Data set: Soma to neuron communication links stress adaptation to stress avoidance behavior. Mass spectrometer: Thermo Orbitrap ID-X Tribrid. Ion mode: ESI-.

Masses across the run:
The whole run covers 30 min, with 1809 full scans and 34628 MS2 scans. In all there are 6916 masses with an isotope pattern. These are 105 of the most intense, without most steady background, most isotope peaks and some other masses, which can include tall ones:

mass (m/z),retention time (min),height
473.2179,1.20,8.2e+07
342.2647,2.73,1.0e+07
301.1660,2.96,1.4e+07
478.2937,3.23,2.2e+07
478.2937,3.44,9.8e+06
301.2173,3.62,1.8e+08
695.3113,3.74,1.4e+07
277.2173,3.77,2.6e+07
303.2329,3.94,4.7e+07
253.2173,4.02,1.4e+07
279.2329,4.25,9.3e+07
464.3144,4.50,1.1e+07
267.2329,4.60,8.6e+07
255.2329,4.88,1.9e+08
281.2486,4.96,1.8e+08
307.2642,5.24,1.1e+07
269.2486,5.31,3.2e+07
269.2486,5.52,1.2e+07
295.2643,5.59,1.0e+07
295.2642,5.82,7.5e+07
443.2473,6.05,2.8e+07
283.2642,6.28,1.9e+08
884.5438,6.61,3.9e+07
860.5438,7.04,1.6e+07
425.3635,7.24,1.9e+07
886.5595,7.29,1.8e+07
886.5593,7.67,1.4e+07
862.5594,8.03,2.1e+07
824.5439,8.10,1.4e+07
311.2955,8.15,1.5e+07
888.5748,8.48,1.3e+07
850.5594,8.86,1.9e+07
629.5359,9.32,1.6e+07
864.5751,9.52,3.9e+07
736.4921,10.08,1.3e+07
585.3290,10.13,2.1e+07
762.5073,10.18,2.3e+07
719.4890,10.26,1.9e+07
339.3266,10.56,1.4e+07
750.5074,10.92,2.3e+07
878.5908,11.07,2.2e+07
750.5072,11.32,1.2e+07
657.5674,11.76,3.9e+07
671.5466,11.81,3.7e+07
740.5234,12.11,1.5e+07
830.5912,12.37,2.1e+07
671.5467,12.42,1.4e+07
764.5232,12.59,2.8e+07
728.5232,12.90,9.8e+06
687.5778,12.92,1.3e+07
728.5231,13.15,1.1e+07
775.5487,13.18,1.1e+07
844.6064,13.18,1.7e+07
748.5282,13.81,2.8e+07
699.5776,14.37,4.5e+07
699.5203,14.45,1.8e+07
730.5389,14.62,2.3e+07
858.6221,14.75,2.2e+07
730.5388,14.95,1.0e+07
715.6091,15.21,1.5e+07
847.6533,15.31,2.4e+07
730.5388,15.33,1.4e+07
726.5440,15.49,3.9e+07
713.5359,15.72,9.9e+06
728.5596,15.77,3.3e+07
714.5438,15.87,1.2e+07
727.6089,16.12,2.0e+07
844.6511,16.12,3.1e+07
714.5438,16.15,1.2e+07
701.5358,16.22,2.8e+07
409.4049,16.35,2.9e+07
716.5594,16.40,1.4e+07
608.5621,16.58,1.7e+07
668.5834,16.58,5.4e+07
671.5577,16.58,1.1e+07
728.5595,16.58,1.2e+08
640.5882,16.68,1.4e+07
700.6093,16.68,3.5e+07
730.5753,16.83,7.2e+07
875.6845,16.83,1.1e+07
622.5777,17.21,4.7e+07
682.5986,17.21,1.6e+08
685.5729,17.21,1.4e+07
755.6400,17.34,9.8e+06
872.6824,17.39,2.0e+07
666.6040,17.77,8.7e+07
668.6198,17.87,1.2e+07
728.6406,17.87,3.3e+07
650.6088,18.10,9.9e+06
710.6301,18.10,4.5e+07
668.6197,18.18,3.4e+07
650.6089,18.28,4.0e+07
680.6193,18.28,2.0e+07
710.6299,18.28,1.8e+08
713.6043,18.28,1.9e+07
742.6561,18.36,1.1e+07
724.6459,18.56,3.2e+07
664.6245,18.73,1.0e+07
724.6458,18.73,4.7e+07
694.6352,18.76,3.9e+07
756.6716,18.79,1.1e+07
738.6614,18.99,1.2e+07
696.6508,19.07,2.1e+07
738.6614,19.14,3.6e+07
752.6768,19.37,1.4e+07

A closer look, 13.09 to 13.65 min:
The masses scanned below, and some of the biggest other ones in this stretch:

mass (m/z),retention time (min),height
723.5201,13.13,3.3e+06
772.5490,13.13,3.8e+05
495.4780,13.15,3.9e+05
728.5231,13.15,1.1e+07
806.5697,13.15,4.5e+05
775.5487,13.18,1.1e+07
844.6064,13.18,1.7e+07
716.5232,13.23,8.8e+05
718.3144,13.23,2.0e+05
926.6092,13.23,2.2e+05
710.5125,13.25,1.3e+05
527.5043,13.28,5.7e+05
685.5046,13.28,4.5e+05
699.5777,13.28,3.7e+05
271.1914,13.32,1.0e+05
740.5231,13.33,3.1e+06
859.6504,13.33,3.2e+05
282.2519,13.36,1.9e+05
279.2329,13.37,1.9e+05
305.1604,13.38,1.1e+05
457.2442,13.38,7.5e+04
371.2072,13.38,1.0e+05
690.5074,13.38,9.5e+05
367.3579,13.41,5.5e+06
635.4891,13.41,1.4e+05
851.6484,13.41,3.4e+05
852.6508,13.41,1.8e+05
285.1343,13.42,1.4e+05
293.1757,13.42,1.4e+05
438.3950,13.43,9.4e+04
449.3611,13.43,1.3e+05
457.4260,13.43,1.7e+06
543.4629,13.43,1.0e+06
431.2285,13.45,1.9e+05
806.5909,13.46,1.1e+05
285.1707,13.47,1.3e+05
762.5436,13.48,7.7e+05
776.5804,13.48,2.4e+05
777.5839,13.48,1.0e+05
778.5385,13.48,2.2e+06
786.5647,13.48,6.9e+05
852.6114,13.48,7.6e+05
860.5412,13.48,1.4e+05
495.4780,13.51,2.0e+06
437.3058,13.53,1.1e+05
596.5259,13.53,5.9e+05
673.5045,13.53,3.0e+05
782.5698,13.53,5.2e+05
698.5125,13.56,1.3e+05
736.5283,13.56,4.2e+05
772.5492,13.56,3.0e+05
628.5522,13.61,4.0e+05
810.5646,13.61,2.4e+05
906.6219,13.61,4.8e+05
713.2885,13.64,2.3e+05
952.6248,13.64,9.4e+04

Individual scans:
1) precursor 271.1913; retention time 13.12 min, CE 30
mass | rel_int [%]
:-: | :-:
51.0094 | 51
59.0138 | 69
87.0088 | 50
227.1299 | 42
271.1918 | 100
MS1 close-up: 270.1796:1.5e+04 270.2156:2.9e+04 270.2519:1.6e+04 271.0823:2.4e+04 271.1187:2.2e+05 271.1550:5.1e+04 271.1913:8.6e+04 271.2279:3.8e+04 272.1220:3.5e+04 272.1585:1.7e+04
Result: Composition C15H27O4-; not identified further.
Peak formulas, by exact mass:
271.1918 C15H27O4- precursor
87.0088 C3H3O3-
59.0138 C2H3O2-

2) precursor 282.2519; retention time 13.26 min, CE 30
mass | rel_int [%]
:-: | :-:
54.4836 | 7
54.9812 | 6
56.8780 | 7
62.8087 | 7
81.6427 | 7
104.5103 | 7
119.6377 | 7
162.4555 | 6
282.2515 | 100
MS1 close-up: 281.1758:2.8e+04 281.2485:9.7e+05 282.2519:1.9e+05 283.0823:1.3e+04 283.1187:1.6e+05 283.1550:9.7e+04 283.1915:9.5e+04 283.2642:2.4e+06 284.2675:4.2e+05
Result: Ion formula probably C18H33O2-. The selected precursor is its M+1 isotope peak.

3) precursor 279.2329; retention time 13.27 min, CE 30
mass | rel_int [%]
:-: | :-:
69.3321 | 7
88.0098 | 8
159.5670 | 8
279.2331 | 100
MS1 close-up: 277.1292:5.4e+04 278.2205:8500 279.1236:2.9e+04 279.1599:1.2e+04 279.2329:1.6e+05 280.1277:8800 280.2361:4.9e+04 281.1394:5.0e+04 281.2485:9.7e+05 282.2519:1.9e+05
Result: Ion formula probably C18H31O2-. A better scan would help confirm this.

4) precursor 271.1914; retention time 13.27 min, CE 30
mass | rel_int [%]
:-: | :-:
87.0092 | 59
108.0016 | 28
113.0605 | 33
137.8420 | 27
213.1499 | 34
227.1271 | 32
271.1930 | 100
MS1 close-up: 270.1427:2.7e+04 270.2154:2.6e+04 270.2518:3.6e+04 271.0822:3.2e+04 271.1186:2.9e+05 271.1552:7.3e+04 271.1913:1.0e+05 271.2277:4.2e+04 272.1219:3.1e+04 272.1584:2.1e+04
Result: Ion formula probably C15H27O4-. The spectrum may be mixed.
Peak formulas, by exact mass:
271.1930 C15H27O4- precursor
213.1499 C12H21O3- loss of C3H6O
113.0605 C6H9O2-
87.0092 C3H3O3-

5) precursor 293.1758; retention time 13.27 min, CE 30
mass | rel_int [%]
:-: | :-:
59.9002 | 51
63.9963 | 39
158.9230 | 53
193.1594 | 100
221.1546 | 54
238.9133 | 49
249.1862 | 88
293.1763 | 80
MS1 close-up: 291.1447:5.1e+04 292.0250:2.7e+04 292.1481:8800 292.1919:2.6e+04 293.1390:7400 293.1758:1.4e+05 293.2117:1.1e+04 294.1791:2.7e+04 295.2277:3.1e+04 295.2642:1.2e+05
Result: Ion formula probably C17H25O4-.
Peak formulas, by exact mass:
293.1763 C17H25O4- precursor
249.1862 C16H25O2- loss of CO2
221.1546 C14H21O2- loss of C3H4O2
193.1594 C13H21O-
63.9963 C4O-•

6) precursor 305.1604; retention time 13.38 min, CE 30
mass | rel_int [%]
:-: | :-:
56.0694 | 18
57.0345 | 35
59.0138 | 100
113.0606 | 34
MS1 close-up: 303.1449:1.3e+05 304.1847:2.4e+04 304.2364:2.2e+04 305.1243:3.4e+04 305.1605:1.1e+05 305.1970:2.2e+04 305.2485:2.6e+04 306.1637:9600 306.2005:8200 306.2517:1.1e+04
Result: Ion formula probably C14H25O7-.
Peak formulas, by exact mass:
113.0606 C6H9O2-
59.0138 C2H3O2-
57.0345 C3H5O-

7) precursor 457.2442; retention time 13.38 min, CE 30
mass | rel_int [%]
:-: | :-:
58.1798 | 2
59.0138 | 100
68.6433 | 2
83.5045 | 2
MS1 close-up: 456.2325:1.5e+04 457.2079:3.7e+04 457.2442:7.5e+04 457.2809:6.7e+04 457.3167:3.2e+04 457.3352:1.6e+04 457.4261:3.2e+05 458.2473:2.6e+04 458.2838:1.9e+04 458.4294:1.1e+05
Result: Ion formula probably C23H37O9-. The spectrum may be mixed.
Peak formulas, by exact mass:
59.0138 C2H3O2-

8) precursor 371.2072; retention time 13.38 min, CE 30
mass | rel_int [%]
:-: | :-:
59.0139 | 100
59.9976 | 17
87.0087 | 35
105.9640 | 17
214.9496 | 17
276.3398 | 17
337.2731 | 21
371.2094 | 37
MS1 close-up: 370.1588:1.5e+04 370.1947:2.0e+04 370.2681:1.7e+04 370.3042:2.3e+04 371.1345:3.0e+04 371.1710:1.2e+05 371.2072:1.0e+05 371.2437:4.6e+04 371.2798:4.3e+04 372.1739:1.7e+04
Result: Composition C19H31O7-; not identified further. A better scan would help confirm this. The spectrum may be mixed.
Peak formulas, by exact mass:
371.2094 C19H31O7- precursor
87.0087 C3H3O3-
59.0139 C2H3O2-

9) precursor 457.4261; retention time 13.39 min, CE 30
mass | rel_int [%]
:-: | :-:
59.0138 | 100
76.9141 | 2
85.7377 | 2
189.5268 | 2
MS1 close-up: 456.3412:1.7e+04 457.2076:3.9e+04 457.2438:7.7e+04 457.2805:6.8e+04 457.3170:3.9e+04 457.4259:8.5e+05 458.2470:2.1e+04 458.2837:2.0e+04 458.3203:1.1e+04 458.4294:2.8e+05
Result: Ion formula probably C28H57O4-. A better scan would help confirm this.
Peak formulas, by exact mass:
59.0138 C2H3O2-

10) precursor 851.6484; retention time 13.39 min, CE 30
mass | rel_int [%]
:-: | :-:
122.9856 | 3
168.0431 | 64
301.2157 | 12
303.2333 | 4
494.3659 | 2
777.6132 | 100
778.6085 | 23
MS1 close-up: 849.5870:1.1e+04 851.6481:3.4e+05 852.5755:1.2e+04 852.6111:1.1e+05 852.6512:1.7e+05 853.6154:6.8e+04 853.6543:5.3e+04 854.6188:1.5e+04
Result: Ion C45H92N2O10P-, likely [M+CH3COO]- of C43H89N2O8P; structure open. Class: Sphingolipids.
Peak formulas, by exact mass:
777.6132 C42H86N2O8P- loss of C3H6O2
168.0431 C4H11NO4P-

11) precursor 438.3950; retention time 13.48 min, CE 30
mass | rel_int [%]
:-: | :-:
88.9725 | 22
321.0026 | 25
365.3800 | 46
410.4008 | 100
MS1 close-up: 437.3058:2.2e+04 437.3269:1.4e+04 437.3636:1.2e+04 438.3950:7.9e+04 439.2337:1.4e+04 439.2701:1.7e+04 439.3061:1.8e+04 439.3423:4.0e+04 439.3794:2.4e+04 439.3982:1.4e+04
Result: Ion formula probably C27H52NO3-.
Peak formulas, by exact mass:
410.4008 C26H52NO2- loss of CO
365.3800 C25H49O- loss of C2H3NO2

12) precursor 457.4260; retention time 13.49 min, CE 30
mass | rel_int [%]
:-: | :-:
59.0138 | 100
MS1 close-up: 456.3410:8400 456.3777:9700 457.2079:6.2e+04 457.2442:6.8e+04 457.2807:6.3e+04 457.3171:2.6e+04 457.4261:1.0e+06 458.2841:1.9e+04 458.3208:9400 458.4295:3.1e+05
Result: Composition C28H57O4-; not identified further.
Peak formulas, by exact mass:
59.0138 C2H3O2-

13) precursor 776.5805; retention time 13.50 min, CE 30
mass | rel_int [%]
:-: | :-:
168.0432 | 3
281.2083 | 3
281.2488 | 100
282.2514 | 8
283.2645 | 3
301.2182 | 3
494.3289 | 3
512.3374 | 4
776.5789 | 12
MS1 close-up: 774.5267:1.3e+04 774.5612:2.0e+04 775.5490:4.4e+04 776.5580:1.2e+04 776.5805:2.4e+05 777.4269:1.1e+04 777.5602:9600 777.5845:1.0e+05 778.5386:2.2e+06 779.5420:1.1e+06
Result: Ion C42H83NO9P-, likely [M-H]- of C42H84NO9P; structure open. Class: Glycerophospholipids.
Peak formulas, by exact mass:
776.5789 C42H83NO9P- precursor
512.3374 C24H51NO8P-
281.2488 C18H33O2-

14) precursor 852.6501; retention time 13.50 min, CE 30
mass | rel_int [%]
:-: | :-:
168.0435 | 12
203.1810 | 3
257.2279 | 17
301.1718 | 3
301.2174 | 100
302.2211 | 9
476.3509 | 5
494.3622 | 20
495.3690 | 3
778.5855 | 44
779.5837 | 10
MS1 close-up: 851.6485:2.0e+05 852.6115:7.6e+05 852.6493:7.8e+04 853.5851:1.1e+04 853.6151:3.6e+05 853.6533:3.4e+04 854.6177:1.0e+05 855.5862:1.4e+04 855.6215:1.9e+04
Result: A weak lead: SM 38:0;O4, C43H89N2O8P, [M+CH3COO]-. The selected precursor is its M+1 isotope peak. The spectrum may be mixed.

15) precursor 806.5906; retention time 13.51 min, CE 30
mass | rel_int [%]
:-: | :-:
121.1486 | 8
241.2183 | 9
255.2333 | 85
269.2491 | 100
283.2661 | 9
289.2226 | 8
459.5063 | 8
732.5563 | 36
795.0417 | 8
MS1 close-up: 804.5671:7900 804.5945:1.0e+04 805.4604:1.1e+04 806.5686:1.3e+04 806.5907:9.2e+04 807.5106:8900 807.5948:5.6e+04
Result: phosphatidylcholine; PC 16:0_17:0; C41H82NO8P; [M+CH3COO]-. Branching and the place of the chain on the backbone are not determined.
Peak formulas, by exact mass:
732.5563 C40H79NO8P- loss of C3H6O2
269.2491 C17H33O2-
255.2333 C16H31O2-
241.2183 C15H29O2-

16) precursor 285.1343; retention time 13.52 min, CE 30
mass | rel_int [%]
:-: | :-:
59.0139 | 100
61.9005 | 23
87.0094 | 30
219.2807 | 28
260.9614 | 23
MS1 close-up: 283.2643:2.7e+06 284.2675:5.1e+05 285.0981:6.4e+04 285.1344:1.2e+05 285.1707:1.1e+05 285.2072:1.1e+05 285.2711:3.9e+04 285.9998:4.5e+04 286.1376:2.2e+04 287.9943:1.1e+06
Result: Composition C14H21O6-; not identified further.
Peak formulas, by exact mass:
87.0094 C3H3O3-
59.0139 C2H3O2-

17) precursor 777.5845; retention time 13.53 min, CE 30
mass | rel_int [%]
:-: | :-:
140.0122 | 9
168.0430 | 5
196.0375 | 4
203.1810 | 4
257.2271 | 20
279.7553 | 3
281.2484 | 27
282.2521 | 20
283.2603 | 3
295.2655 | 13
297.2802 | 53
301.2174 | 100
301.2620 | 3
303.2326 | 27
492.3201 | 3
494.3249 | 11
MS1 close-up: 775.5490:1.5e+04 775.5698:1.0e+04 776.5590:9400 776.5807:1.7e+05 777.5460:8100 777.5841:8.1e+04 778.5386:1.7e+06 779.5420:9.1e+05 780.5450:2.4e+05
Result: Ion C42H83NO9P-, likely [M-H]- of C42H84NO9P; structure open. Class: Glycerophospholipids. The selected precursor is its M+1 isotope peak.

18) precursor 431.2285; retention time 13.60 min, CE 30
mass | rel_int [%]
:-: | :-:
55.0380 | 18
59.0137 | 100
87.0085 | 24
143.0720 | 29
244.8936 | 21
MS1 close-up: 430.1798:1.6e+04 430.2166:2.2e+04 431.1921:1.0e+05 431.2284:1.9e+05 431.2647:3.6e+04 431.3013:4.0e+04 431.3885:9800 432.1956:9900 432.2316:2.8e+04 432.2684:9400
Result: Composition C21H35O9-; not identified further. A better scan would help confirm this. The spectrum may be mixed.
Peak formulas, by exact mass:
143.0720 C7H11O3-
87.0085 C3H3O3-
59.0137 C2H3O2-

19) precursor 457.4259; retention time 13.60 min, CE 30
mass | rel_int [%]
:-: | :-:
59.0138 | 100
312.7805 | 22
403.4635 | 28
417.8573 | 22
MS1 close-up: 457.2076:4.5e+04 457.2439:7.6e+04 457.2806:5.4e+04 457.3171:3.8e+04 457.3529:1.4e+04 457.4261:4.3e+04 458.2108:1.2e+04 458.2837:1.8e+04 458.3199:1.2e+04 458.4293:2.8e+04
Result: Ion formula probably C28H57O4-. The spectrum may be mixed.
Peak formulas, by exact mass:
59.0138 C2H3O2-

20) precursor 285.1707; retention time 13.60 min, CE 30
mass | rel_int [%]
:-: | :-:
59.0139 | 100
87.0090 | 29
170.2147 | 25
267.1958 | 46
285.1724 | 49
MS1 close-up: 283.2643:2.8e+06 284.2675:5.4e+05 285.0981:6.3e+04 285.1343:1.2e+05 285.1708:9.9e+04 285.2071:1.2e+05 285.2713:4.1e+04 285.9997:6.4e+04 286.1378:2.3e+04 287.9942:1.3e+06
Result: Ion formula probably C15H25O5-. The spectrum may be mixed.
Peak formulas, by exact mass:
285.1724 C15H25O5- precursor
87.0090 C3H3O3-
59.0139 C2H3O2-

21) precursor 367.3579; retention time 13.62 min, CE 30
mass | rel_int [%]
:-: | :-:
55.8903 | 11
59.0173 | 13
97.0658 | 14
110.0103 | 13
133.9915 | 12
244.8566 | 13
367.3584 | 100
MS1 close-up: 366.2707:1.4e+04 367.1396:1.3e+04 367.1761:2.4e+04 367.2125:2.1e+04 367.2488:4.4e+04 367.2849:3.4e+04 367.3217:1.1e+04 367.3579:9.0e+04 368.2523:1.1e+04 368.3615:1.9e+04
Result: Ion formula probably C24H47O2-. The spectrum may be mixed.

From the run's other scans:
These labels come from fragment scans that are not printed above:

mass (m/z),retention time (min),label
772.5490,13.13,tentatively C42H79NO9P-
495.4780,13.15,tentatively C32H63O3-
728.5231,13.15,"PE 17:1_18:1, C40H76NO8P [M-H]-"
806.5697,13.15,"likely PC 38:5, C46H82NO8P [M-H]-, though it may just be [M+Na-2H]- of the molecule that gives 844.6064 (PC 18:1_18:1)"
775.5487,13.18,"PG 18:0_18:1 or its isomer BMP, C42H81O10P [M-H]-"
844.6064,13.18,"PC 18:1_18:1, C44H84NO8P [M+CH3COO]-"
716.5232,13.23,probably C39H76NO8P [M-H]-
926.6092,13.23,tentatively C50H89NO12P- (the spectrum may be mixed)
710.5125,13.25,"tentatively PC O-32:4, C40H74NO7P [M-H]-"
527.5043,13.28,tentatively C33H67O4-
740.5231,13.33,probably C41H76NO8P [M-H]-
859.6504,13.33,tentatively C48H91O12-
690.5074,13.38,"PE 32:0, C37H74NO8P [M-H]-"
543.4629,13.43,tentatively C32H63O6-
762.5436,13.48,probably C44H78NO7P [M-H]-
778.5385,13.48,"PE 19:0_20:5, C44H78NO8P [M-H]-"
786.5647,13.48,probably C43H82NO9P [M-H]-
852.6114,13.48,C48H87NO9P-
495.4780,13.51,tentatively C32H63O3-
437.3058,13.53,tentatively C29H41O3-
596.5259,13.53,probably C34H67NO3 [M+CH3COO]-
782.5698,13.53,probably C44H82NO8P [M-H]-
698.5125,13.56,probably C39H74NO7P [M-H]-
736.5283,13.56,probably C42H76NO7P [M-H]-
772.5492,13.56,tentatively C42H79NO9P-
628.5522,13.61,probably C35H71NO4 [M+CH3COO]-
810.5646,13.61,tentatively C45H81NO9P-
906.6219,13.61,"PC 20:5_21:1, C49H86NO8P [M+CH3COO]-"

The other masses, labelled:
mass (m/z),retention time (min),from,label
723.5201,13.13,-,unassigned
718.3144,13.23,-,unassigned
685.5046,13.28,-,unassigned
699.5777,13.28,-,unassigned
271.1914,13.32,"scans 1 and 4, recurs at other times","C15H27O4- (perhaps background, or a peak's tail)"
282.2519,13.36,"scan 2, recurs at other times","perhaps an isotope peak of C18H33O2- (perhaps background, or a peak's tail)"
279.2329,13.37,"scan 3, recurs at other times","tentatively C18H31O2- (perhaps background, or a peak's tail)"
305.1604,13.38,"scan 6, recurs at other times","tentatively C14H25O7- (perhaps background, or a peak's tail)"
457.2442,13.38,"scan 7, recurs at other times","tentatively C23H37O9- (the spectrum may be mixed) (perhaps background, or a peak's tail)"
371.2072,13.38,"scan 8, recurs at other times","probably C19H31O7- (the spectrum may be mixed) (perhaps background, or a peak's tail)"
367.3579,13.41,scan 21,tentatively C24H47O2- (the spectrum may be mixed)
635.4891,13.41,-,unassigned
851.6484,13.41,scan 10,probably C43H89N2O8P [M+CH3COO]-
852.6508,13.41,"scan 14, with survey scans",probably an isotope peak of 851.6484
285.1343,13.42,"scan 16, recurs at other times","C14H21O6- (perhaps background, or a peak's tail)"
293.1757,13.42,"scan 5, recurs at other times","tentatively C17H25O4- (perhaps background, or a peak's tail)"
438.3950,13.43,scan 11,tentatively C27H52NO3-
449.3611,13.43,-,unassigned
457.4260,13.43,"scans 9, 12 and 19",tentatively C28H57O4-
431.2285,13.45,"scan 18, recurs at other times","probably C21H35O9- (the spectrum may be mixed) (perhaps background, or a peak's tail)"
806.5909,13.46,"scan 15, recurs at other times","PC 16:0_17:0, C41H82NO8P [M+CH3COO]- (perhaps background, or a peak's tail)"
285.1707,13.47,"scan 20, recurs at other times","tentatively C15H25O5- (the spectrum may be mixed) (perhaps background, or a peak's tail)"
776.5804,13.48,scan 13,probably C42H84NO9P [M-H]-
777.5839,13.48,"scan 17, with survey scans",probably an isotope peak of 776.5804
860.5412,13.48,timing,probably [M-H+CH3COONa]- of the molecule that gives 778.5385 (PE 19:0_20:5)
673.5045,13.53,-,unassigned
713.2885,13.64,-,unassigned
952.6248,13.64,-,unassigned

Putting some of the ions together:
- At 13.48 min, 2 masses probably come from one molecule, PE 19:0_20:5 (C44H78NO8P): 778.5385 [M-H]- and 860.5412 [M-H+CH3COONa]-.